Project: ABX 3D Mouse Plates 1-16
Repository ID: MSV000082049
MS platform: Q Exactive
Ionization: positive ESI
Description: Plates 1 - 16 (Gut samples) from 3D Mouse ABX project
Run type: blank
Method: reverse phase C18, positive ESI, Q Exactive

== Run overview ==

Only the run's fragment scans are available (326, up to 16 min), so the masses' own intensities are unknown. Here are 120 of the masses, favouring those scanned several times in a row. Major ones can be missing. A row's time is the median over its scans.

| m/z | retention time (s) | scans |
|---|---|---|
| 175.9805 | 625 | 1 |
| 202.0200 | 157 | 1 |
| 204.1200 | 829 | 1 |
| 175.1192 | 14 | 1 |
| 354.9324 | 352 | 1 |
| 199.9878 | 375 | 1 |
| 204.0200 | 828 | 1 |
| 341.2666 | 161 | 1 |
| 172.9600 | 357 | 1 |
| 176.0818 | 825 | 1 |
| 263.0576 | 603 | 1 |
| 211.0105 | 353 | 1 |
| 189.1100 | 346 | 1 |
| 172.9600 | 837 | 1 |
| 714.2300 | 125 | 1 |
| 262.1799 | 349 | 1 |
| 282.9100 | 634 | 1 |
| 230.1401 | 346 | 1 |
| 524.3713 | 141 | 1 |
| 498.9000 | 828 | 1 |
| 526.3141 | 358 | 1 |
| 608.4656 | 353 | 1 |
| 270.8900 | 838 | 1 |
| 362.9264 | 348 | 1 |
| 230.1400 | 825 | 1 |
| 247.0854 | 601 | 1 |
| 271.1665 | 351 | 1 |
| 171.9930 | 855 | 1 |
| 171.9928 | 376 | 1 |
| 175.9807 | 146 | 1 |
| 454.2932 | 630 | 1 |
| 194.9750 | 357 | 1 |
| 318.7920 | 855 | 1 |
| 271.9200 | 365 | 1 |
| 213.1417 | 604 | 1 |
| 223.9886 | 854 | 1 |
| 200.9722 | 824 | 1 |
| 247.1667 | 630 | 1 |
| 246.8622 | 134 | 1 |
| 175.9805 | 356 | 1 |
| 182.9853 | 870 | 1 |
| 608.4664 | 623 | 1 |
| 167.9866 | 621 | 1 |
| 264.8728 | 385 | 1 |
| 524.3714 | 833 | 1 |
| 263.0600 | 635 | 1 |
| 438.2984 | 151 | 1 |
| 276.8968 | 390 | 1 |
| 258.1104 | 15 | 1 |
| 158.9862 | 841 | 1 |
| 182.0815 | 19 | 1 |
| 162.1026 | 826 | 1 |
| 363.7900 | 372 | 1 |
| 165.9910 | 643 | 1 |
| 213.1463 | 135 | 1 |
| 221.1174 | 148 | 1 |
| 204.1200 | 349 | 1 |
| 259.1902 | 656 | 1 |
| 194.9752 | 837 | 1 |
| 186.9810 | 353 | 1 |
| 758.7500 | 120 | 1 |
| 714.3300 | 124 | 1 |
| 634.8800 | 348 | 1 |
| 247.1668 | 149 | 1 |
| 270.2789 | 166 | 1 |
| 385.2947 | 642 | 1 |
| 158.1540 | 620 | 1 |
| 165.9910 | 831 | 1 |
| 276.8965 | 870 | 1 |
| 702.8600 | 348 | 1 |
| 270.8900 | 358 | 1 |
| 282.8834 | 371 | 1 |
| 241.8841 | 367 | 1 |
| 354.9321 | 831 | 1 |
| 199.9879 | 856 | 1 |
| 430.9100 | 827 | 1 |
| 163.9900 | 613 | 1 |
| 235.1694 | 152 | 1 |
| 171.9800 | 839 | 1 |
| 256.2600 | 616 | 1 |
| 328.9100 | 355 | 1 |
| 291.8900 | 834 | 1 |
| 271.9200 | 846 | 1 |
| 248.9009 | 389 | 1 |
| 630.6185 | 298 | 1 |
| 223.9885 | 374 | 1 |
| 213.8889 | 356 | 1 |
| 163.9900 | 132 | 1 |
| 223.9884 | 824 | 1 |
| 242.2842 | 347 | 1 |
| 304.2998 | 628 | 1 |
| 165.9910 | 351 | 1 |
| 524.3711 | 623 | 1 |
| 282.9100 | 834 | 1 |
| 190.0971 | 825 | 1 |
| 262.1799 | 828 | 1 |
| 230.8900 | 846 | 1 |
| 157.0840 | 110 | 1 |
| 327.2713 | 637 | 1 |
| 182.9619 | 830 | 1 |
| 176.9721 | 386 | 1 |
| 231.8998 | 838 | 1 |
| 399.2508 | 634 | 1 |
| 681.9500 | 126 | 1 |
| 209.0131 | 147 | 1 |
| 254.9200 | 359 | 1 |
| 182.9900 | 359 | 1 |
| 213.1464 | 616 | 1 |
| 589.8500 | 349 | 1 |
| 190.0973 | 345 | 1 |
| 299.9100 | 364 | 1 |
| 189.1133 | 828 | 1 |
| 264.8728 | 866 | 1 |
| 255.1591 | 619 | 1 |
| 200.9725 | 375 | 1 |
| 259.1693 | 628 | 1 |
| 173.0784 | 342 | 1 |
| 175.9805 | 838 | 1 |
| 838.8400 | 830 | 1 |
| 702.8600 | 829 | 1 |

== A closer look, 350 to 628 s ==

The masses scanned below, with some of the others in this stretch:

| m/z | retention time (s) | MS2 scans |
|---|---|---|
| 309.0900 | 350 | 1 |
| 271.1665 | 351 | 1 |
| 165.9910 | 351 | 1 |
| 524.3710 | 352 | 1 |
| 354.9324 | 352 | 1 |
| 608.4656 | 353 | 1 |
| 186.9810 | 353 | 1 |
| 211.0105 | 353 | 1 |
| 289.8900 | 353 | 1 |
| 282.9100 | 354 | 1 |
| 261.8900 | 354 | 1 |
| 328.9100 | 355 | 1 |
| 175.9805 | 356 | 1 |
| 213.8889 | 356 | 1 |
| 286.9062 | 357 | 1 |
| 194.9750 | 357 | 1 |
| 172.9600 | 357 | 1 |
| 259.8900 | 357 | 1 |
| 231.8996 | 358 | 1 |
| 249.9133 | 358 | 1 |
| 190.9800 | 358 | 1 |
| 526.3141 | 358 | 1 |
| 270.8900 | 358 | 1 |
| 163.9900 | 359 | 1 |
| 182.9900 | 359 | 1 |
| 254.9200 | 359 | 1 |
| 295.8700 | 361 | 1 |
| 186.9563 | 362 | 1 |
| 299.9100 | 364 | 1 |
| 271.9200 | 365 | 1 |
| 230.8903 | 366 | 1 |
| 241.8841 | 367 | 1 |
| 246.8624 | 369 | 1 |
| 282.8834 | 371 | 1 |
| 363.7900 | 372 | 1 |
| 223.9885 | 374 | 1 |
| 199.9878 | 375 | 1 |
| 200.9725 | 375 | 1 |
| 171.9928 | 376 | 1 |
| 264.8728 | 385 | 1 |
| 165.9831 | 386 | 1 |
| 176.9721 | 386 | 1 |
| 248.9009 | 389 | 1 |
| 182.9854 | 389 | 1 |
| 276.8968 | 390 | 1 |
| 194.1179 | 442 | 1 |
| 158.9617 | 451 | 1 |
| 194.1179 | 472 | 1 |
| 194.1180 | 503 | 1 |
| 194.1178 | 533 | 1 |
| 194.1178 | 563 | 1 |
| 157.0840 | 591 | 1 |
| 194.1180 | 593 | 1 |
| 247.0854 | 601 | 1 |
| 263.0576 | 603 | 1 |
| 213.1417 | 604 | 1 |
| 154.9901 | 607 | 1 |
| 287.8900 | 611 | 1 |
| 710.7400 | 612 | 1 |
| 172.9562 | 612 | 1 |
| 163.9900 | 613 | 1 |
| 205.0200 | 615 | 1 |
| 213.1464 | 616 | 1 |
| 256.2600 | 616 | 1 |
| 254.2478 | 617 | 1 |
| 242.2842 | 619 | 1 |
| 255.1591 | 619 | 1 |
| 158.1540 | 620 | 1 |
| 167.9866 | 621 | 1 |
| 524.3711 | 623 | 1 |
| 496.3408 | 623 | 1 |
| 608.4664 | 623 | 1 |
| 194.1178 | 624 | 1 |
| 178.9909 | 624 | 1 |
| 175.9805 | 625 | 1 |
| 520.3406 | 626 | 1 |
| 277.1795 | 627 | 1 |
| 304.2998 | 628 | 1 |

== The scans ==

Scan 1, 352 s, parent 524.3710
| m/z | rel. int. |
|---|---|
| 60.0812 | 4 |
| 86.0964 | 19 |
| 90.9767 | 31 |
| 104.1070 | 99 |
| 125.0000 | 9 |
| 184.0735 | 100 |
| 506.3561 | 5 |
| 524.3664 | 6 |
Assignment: Fragments are those of a lysophosphatidylcholine. Mass fits LPC 18:0, C26H54NO7P, as [M+H]+. Branching and the place of the chain on the backbone are not determined.
Assigned peaks:
86.0964: C5H12N+
104.1070: C5H14NO+
125.0000: C2H6O4P+
184.0735: C5H15NO4P+
524.3664: C26H55NO7P+ precursor

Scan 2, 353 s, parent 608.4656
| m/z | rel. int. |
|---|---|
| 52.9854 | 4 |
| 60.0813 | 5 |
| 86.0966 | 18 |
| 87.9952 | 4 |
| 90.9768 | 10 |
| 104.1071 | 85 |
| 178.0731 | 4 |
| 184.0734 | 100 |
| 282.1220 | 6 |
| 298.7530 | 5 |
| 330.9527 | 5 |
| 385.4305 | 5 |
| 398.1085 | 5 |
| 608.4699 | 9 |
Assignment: Level 3: LPC 24:0 | C32H66NO7P | [M+H]+.
Assigned peaks:
60.0813: C3H10N+
86.0966: C5H12N+
104.1071: C5H14NO+
184.0734: C5H15NO4P+
608.4699: C32H67NO7P+ precursor

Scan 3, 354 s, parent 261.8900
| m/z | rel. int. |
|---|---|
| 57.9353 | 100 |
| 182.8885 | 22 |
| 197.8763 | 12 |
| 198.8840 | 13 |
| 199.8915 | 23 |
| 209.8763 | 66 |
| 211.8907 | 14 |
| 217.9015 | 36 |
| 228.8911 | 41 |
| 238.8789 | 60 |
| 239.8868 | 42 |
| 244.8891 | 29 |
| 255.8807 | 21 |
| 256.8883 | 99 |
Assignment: Reads as inorganic or metal-containing ion. Estimated probability 0.80.

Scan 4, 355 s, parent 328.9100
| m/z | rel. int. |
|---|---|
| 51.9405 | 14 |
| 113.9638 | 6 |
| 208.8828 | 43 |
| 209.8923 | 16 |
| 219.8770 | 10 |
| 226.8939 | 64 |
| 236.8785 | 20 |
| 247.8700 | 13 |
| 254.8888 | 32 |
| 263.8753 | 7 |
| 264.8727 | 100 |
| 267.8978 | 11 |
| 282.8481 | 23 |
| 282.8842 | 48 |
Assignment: Reads as inorganic or metal-containing ion. Estimated probability 0.80.

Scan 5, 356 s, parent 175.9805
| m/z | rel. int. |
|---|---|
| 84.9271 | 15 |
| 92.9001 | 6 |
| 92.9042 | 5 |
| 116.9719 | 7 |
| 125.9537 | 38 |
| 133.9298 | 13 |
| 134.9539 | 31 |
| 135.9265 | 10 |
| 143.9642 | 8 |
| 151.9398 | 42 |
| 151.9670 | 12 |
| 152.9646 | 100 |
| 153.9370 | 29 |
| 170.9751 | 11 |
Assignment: Reads as inorganic or metal-containing ion. Estimated probability 0.80.

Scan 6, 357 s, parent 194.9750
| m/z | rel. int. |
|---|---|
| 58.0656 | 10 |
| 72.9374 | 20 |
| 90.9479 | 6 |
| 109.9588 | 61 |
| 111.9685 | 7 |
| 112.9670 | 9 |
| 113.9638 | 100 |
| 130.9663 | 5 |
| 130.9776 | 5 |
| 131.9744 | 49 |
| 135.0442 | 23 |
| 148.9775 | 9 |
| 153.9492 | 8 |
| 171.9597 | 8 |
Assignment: Reads as inorganic or metal-containing ion. Estimated probability 0.80.

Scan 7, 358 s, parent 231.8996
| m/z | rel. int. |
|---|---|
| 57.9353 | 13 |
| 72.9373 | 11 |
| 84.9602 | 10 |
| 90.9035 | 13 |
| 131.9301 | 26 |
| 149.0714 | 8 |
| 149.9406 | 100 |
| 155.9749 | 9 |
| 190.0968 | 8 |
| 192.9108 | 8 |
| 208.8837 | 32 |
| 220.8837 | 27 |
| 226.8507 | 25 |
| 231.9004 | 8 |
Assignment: Reads as inorganic or metal-containing ion. Estimated probability 0.80.

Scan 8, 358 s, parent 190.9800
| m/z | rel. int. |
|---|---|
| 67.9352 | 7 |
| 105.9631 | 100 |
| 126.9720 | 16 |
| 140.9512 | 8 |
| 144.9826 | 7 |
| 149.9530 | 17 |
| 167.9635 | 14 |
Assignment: Reads as inorganic or metal-containing ion. Estimated probability 0.80.

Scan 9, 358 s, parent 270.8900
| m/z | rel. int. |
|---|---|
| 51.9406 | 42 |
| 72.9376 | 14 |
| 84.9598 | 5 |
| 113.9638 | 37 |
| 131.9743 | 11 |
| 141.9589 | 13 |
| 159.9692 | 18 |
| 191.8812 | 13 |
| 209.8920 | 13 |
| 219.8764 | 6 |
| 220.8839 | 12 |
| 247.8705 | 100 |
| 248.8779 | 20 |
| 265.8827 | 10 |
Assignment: Reads as inorganic or metal-containing ion. Estimated probability 0.80.

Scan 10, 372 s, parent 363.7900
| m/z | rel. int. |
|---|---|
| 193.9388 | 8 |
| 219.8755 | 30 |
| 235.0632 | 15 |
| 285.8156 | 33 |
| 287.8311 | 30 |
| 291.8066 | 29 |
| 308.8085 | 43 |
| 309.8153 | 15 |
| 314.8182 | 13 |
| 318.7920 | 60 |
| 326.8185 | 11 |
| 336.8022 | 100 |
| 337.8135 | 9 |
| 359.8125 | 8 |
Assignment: Reads as inorganic or metal-containing ion. Estimated probability 0.80.

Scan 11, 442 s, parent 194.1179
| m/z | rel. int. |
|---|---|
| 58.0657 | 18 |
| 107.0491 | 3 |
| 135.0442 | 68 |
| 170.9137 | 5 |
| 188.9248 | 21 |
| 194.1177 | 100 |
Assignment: Tentatively (4-carboxyphenyl)methyl-trimethylazanium, C[N+](C)(C)Cc1ccc(C(=O)O)cc1 or a related isomer (C11H16NO2, [M]+). Estimated probability 0.52. Likely class: Benzene and substituted derivatives.
Structure candidates for C11H16NO2 [M]+, most likely first:
(4-carboxyphenyl)methyl-trimethylazanium, C[N+](C)(C)Cc1ccc(C(=O)O)cc1 (39%)
(3-carboxyphenyl)methyl-trimethylazanium, C[N+](C)(C)Cc1cccc(C(=O)O)c1 (3%)
not listed (58%)
Assigned peaks:
58.0657: C3H8N+
107.0491: C7H7O+
135.0442: C8H7O2+
194.1177: C11H16NO2+ precursor

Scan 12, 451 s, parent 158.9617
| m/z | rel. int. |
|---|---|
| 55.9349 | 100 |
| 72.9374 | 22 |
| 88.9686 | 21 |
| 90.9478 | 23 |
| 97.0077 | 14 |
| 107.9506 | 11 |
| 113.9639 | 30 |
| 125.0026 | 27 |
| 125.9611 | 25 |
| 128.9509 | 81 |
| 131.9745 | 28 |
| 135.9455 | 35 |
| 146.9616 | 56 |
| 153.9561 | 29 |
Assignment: Reads as salt cluster ion. Estimated probability 0.80.

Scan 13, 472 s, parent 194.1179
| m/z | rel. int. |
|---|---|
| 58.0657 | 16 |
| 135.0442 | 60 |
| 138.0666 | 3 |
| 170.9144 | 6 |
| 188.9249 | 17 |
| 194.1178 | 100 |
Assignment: Tentatively (4-carboxyphenyl)methyl-trimethylazanium, C[N+](C)(C)Cc1ccc(C(=O)O)cc1 or a related isomer (C11H16NO2, [M]+). Estimated probability 0.51. Likely class: Benzene and substituted derivatives.
Structure candidates for C11H16NO2 [M]+, most likely first:
(4-carboxyphenyl)methyl-trimethylazanium, C[N+](C)(C)Cc1ccc(C(=O)O)cc1 (39%)
(3-carboxyphenyl)methyl-trimethylazanium, C[N+](C)(C)Cc1cccc(C(=O)O)c1 (3%)
not listed (58%)
Assigned peaks:
58.0657: C3H8N+
135.0442: C8H7O2+
194.1178: C11H16NO2+ precursor

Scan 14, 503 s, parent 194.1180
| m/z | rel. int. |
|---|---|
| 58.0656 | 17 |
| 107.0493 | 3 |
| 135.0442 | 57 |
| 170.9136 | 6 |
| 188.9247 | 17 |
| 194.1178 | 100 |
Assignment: Tentatively (4-carboxyphenyl)methyl-trimethylazanium, C[N+](C)(C)Cc1ccc(C(=O)O)cc1 or a related isomer (C11H16NO2, [M]+). Estimated probability 0.51. Likely class: Benzene and substituted derivatives.
Structure candidates for C11H16NO2 [M]+, most likely first:
(4-carboxyphenyl)methyl-trimethylazanium, C[N+](C)(C)Cc1ccc(C(=O)O)cc1 (39%)
(3-carboxyphenyl)methyl-trimethylazanium, C[N+](C)(C)Cc1cccc(C(=O)O)c1 (3%)
not listed (58%)
Assigned peaks:
58.0656: C3H8N+
107.0493: C7H7O+
135.0442: C8H7O2+
194.1178: C11H16NO2+ precursor

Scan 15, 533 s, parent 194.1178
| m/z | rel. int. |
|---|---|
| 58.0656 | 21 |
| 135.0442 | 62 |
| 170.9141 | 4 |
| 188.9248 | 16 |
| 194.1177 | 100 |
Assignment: Tentatively (4-carboxyphenyl)methyl-trimethylazanium, C[N+](C)(C)Cc1ccc(C(=O)O)cc1 or a related isomer (C11H16NO2, [M]+). Estimated probability 0.51. Likely class: Benzene and substituted derivatives.
Structure candidates for C11H16NO2 [M]+, most likely first:
(4-carboxyphenyl)methyl-trimethylazanium, C[N+](C)(C)Cc1ccc(C(=O)O)cc1 (39%)
(3-carboxyphenyl)methyl-trimethylazanium, C[N+](C)(C)Cc1cccc(C(=O)O)c1 (3%)
not listed (58%)
Assigned peaks:
58.0656: C3H8N+
135.0442: C8H7O2+
194.1177: C11H16NO2+ precursor

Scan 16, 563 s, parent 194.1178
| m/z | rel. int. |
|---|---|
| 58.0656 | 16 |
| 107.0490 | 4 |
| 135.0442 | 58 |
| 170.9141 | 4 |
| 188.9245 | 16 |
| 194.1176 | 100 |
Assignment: Tentatively (4-carboxyphenyl)methyl-trimethylazanium, C[N+](C)(C)Cc1ccc(C(=O)O)cc1 or a related isomer (C11H16NO2, [M]+). Estimated probability 0.51. Likely class: Benzene and substituted derivatives.
Structure candidates for C11H16NO2 [M]+, most likely first:
(4-carboxyphenyl)methyl-trimethylazanium, C[N+](C)(C)Cc1ccc(C(=O)O)cc1 (39%)
(3-carboxyphenyl)methyl-trimethylazanium, C[N+](C)(C)Cc1cccc(C(=O)O)c1 (3%)
not listed (58%)
Assigned peaks:
58.0656: C3H8N+
107.0490: C7H7O+
135.0442: C8H7O2+
194.1176: C11H16NO2+ precursor

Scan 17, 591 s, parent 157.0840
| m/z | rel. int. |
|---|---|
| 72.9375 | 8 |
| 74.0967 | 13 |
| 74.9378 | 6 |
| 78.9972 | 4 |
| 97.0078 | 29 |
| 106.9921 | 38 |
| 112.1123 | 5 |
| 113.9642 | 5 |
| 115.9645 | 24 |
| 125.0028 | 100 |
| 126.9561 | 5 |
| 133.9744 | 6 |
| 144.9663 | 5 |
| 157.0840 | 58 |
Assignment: Best ion formula, uncertain: C6H14NaO3+. The call may need more than this one scan. Much of the strong signal is not assigned to this ion.

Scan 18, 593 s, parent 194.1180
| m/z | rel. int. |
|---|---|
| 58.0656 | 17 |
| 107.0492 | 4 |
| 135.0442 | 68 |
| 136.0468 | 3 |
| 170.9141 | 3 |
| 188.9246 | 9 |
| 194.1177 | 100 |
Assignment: Tentatively (4-carboxyphenyl)methyl-trimethylazanium, C[N+](C)(C)Cc1ccc(C(=O)O)cc1 or a related isomer (C11H16NO2, [M]+). Estimated probability 0.52.
Structure candidates for C11H16NO2 [M]+, most likely first:
(4-carboxyphenyl)methyl-trimethylazanium, C[N+](C)(C)Cc1ccc(C(=O)O)cc1 (46%)
(3-carboxyphenyl)methyl-trimethylazanium, C[N+](C)(C)Cc1cccc(C(=O)O)c1 (6%)
not listed (48%)
Assigned peaks:
58.0656: C3H8N+
107.0492: C7H7O+
135.0442: C8H7O2+
194.1177: C11H16NO2+ precursor

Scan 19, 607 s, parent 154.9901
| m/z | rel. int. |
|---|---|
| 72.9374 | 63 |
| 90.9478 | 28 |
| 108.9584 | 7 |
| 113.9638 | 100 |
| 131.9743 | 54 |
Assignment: Reads as inorganic or metal-containing ion. Estimated probability 0.80.

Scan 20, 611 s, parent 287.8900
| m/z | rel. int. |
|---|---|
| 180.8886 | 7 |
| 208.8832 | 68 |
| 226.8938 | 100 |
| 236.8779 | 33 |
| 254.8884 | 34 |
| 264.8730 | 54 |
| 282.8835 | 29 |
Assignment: Reads as inorganic or metal-containing ion. Estimated probability 0.80.

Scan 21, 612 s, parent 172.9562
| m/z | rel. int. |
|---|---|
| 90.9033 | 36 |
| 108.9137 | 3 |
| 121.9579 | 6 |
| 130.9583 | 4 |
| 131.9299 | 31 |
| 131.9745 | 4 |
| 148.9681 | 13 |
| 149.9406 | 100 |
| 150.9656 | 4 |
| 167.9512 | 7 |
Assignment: Reads as inorganic or metal-containing ion. Estimated probability 0.80.

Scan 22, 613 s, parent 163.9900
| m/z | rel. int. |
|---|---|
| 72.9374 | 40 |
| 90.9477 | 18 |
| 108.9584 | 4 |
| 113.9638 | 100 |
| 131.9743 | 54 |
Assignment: Reads as inorganic or metal-containing ion. Estimated probability 0.80.

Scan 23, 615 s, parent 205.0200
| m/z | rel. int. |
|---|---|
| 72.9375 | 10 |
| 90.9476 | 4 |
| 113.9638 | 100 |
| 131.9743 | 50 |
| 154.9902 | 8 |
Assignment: Reads as inorganic or metal-containing ion. Estimated probability 0.80.

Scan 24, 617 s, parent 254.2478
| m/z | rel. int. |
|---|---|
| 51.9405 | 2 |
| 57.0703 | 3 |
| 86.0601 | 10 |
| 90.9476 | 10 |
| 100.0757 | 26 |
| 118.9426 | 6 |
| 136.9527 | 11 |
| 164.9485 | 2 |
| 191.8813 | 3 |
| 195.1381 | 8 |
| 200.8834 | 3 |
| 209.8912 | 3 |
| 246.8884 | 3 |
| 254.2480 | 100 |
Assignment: Best ion formula, uncertain: C16H32NO+.

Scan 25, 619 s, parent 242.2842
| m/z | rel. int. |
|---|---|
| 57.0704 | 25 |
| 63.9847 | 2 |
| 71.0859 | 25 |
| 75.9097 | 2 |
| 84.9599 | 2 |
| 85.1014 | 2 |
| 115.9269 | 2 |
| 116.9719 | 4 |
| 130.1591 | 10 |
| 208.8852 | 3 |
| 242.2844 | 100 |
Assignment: Composition C16H36N+; not identified further. Estimated probability 1.00. Likely class: Organonitrogen compounds.
Assigned peaks:
57.0704: C4H9+
71.0859: C5H11+
85.1014: C6H13+
130.1591: C8H20N+
242.2844: C16H36N+ precursor

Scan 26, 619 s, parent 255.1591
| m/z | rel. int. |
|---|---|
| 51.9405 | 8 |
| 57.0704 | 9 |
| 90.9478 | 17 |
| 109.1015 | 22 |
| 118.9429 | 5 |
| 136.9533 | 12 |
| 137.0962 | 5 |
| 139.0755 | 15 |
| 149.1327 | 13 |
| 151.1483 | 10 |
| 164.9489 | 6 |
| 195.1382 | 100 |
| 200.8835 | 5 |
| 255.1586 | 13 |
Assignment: Ion C14H23O4+, likely [M+H]+ of C14H22O4; structure open. Estimated probability 0.85.
Assigned peaks:
57.0704: C4H9+
109.1015: C8H13+
137.0962: C9H13O+
139.0755: C8H11O2+
149.1327: C11H17+
151.1483: C11H19+
195.1382: C12H19O2+
255.1586: C14H23O4+ precursor

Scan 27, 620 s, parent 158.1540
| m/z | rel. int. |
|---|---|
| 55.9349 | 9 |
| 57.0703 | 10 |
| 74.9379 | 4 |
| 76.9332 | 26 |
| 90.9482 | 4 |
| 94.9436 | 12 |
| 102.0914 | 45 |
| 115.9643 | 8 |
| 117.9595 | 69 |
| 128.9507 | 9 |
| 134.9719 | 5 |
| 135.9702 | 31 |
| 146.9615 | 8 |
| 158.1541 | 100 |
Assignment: Ion C9H20NO+, likely [M+H]+ of C9H19NO; structure open.

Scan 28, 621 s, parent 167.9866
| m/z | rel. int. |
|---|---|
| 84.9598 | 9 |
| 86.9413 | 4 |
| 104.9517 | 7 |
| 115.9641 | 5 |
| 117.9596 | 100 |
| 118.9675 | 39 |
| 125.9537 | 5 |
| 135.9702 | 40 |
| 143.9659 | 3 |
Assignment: Reads as inorganic or metal-containing ion. Estimated probability 0.80.

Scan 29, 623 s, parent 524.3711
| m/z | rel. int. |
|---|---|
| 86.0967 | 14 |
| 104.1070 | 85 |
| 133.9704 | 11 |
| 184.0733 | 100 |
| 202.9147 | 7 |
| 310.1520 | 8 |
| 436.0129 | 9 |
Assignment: Lipid: LPC 18:0 (C26H54NO7P, [M+H]+).
Assigned peaks:
86.0967: C5H12N+
104.1070: C5H14NO+
184.0733: C5H15NO4P+

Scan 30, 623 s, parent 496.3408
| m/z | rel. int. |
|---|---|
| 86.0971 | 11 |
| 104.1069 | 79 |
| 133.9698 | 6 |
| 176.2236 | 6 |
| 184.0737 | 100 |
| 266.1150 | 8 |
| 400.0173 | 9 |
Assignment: Fragments are those of a lysophosphatidylcholine. Mass fits LPC 16:0, C24H50NO7P, as [M+H]+.
Assigned peaks:
86.0971: C5H12N+
104.1069: C5H14NO+
184.0737: C5H15NO4P+
266.1150: C10H21NO5P+

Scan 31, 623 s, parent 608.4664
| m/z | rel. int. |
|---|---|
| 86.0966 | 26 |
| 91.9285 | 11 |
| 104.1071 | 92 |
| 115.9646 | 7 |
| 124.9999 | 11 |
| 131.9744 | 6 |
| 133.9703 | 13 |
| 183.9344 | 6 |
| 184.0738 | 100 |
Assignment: Lipid: LPC 24:0 (C32H66NO7P, [M+H]+).
Assigned peaks:
86.0966: C5H12N+
104.1071: C5H14NO+
124.9999: C2H6O4P+
184.0738: C5H15NO4P+

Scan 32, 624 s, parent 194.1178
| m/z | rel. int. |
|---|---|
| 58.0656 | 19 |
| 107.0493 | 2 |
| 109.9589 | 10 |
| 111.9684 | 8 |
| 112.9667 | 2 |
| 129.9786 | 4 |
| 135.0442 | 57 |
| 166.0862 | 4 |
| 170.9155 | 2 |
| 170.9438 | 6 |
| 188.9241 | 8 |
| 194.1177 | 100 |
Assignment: Composition C11H16NO2+; not identified further. This scan alone may not settle the call. Estimated probability 0.97.
Structure candidates for C11H16NO2 [M]+, most likely first:
(4-carboxyphenyl)methyl-trimethylazanium, C[N+](C)(C)Cc1ccc(C(=O)O)cc1 (47%)
not listed (53%)
Assigned peaks:
58.0656: C3H8N+
135.0442: C8H7O2+
166.0862: C9H12NO2+
194.1177: C11H16NO2+ precursor

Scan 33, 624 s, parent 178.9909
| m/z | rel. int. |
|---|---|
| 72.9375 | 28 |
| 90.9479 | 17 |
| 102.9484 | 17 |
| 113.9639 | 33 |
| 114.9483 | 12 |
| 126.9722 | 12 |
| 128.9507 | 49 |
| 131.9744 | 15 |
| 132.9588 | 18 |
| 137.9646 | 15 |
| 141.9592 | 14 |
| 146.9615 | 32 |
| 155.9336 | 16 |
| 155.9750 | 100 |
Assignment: Reads as inorganic or metal-containing ion. Estimated probability 0.80.

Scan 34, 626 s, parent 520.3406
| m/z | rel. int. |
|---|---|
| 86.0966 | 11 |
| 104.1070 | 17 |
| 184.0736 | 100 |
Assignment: Level 3: LPC 18:2 | C26H50NO7P | [M+H]+.
Assigned peaks:
86.0966: C5H12N+
104.1070: C5H14NO+
184.0736: C5H15NO4P+

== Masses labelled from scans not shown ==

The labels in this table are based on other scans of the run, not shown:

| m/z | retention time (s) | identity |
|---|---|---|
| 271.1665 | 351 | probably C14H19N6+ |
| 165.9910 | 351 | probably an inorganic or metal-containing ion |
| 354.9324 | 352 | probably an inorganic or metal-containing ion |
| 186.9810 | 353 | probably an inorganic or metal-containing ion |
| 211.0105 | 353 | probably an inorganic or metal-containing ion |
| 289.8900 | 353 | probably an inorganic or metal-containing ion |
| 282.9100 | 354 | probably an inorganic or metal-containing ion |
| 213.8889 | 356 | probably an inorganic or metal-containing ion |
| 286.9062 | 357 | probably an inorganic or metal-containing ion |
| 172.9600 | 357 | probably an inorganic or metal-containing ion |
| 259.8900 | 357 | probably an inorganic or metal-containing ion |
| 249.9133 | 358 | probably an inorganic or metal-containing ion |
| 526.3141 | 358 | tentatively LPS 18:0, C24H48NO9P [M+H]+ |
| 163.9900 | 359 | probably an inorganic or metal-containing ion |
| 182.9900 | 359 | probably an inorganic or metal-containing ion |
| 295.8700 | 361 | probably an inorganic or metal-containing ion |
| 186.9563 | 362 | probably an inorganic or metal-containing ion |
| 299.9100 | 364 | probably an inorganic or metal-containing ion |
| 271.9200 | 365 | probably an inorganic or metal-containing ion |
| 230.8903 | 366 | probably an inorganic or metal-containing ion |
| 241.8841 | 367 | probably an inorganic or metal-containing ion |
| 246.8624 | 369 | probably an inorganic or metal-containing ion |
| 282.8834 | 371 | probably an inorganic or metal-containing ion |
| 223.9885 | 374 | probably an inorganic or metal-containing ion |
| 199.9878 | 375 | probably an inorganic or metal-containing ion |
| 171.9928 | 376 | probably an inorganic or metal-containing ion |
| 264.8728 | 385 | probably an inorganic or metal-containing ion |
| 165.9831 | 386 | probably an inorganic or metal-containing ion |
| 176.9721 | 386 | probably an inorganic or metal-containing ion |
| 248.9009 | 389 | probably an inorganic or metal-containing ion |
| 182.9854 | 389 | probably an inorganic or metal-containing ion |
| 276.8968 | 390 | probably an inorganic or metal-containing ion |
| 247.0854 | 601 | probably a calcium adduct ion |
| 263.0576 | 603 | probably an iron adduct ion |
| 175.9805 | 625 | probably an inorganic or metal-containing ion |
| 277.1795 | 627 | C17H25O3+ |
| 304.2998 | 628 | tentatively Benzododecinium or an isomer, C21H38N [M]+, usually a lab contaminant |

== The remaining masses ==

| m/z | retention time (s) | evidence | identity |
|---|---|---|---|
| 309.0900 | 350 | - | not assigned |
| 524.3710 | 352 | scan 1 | LPC 18:0, C26H54NO7P [M+H]+ |
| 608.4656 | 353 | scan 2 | LPC 24:0, C32H66NO7P [M+H]+ |
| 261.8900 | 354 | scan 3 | probably an inorganic or metal-containing ion |
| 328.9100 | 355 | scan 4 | probably an inorganic or metal-containing ion |
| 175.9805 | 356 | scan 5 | probably an inorganic or metal-containing ion |
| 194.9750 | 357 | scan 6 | probably an inorganic or metal-containing ion |
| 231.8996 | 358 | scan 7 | probably an inorganic or metal-containing ion |
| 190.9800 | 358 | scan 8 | probably an inorganic or metal-containing ion |
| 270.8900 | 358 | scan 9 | probably an inorganic or metal-containing ion |
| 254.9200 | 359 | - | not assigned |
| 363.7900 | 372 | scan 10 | probably an inorganic or metal-containing ion |
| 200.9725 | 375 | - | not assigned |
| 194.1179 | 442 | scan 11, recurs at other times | tentatively (4-carboxyphenyl)methyl-trimethylazanium or an isomer, C11H16NO2 [M]+, usually a lab contaminant (perhaps background, or a peak's tail) |
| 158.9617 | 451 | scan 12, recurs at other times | probably a salt cluster ion (perhaps background, or a peak's tail) |
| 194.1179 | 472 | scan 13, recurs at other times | tentatively (4-carboxyphenyl)methyl-trimethylazanium or an isomer, C11H16NO2 [M]+, usually a lab contaminant (perhaps background, or a peak's tail) |
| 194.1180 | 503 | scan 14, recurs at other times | tentatively (4-carboxyphenyl)methyl-trimethylazanium or an isomer, C11H16NO2 [M]+, usually a lab contaminant (perhaps background, or a peak's tail) |
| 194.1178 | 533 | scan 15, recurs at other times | tentatively (4-carboxyphenyl)methyl-trimethylazanium or an isomer, C11H16NO2 [M]+, usually a lab contaminant (perhaps background, or a peak's tail) |
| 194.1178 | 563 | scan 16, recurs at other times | tentatively (4-carboxyphenyl)methyl-trimethylazanium or an isomer, C11H16NO2 [M]+, usually a lab contaminant (perhaps background, or a peak's tail) |
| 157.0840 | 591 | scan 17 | tentatively C6H14NaO3+ (the spectrum may be mixed) |
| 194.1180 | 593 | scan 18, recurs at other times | tentatively (4-carboxyphenyl)methyl-trimethylazanium or an isomer, C11H16NO2 [M]+, usually a lab contaminant (perhaps background, or a peak's tail) |
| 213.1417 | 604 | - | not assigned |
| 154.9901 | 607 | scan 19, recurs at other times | probably an inorganic or metal-containing ion (perhaps background, or a peak's tail) |
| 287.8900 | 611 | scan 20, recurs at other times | probably an inorganic or metal-containing ion (perhaps background, or a peak's tail) |
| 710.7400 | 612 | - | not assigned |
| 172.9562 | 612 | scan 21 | probably an inorganic or metal-containing ion |
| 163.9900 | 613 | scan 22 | probably an inorganic or metal-containing ion |
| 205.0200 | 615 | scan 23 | probably an inorganic or metal-containing ion |
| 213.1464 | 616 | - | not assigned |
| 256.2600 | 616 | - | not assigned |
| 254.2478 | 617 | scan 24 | tentatively C16H32NO+ |
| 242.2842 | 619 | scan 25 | C16H36N+ |
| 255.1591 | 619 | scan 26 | probably C14H22O4 [M+H]+ |
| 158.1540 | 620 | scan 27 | probably C9H19NO [M+H]+ |
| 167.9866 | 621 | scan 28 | probably an inorganic or metal-containing ion |
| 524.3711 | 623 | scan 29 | LPC 18:0, C26H54NO7P [M+H]+ |
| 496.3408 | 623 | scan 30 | LPC 16:0, C24H50NO7P [M+H]+ |
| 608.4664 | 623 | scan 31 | LPC 24:0, C32H66NO7P [M+H]+ |
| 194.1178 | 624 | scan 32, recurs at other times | probably C11H16NO2+ (perhaps background, or a peak's tail) |
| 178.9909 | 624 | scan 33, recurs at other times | probably an inorganic or metal-containing ion (perhaps background, or a peak's tail) |
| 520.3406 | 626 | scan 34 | LPC 18:2, C26H50NO7P [M+H]+ |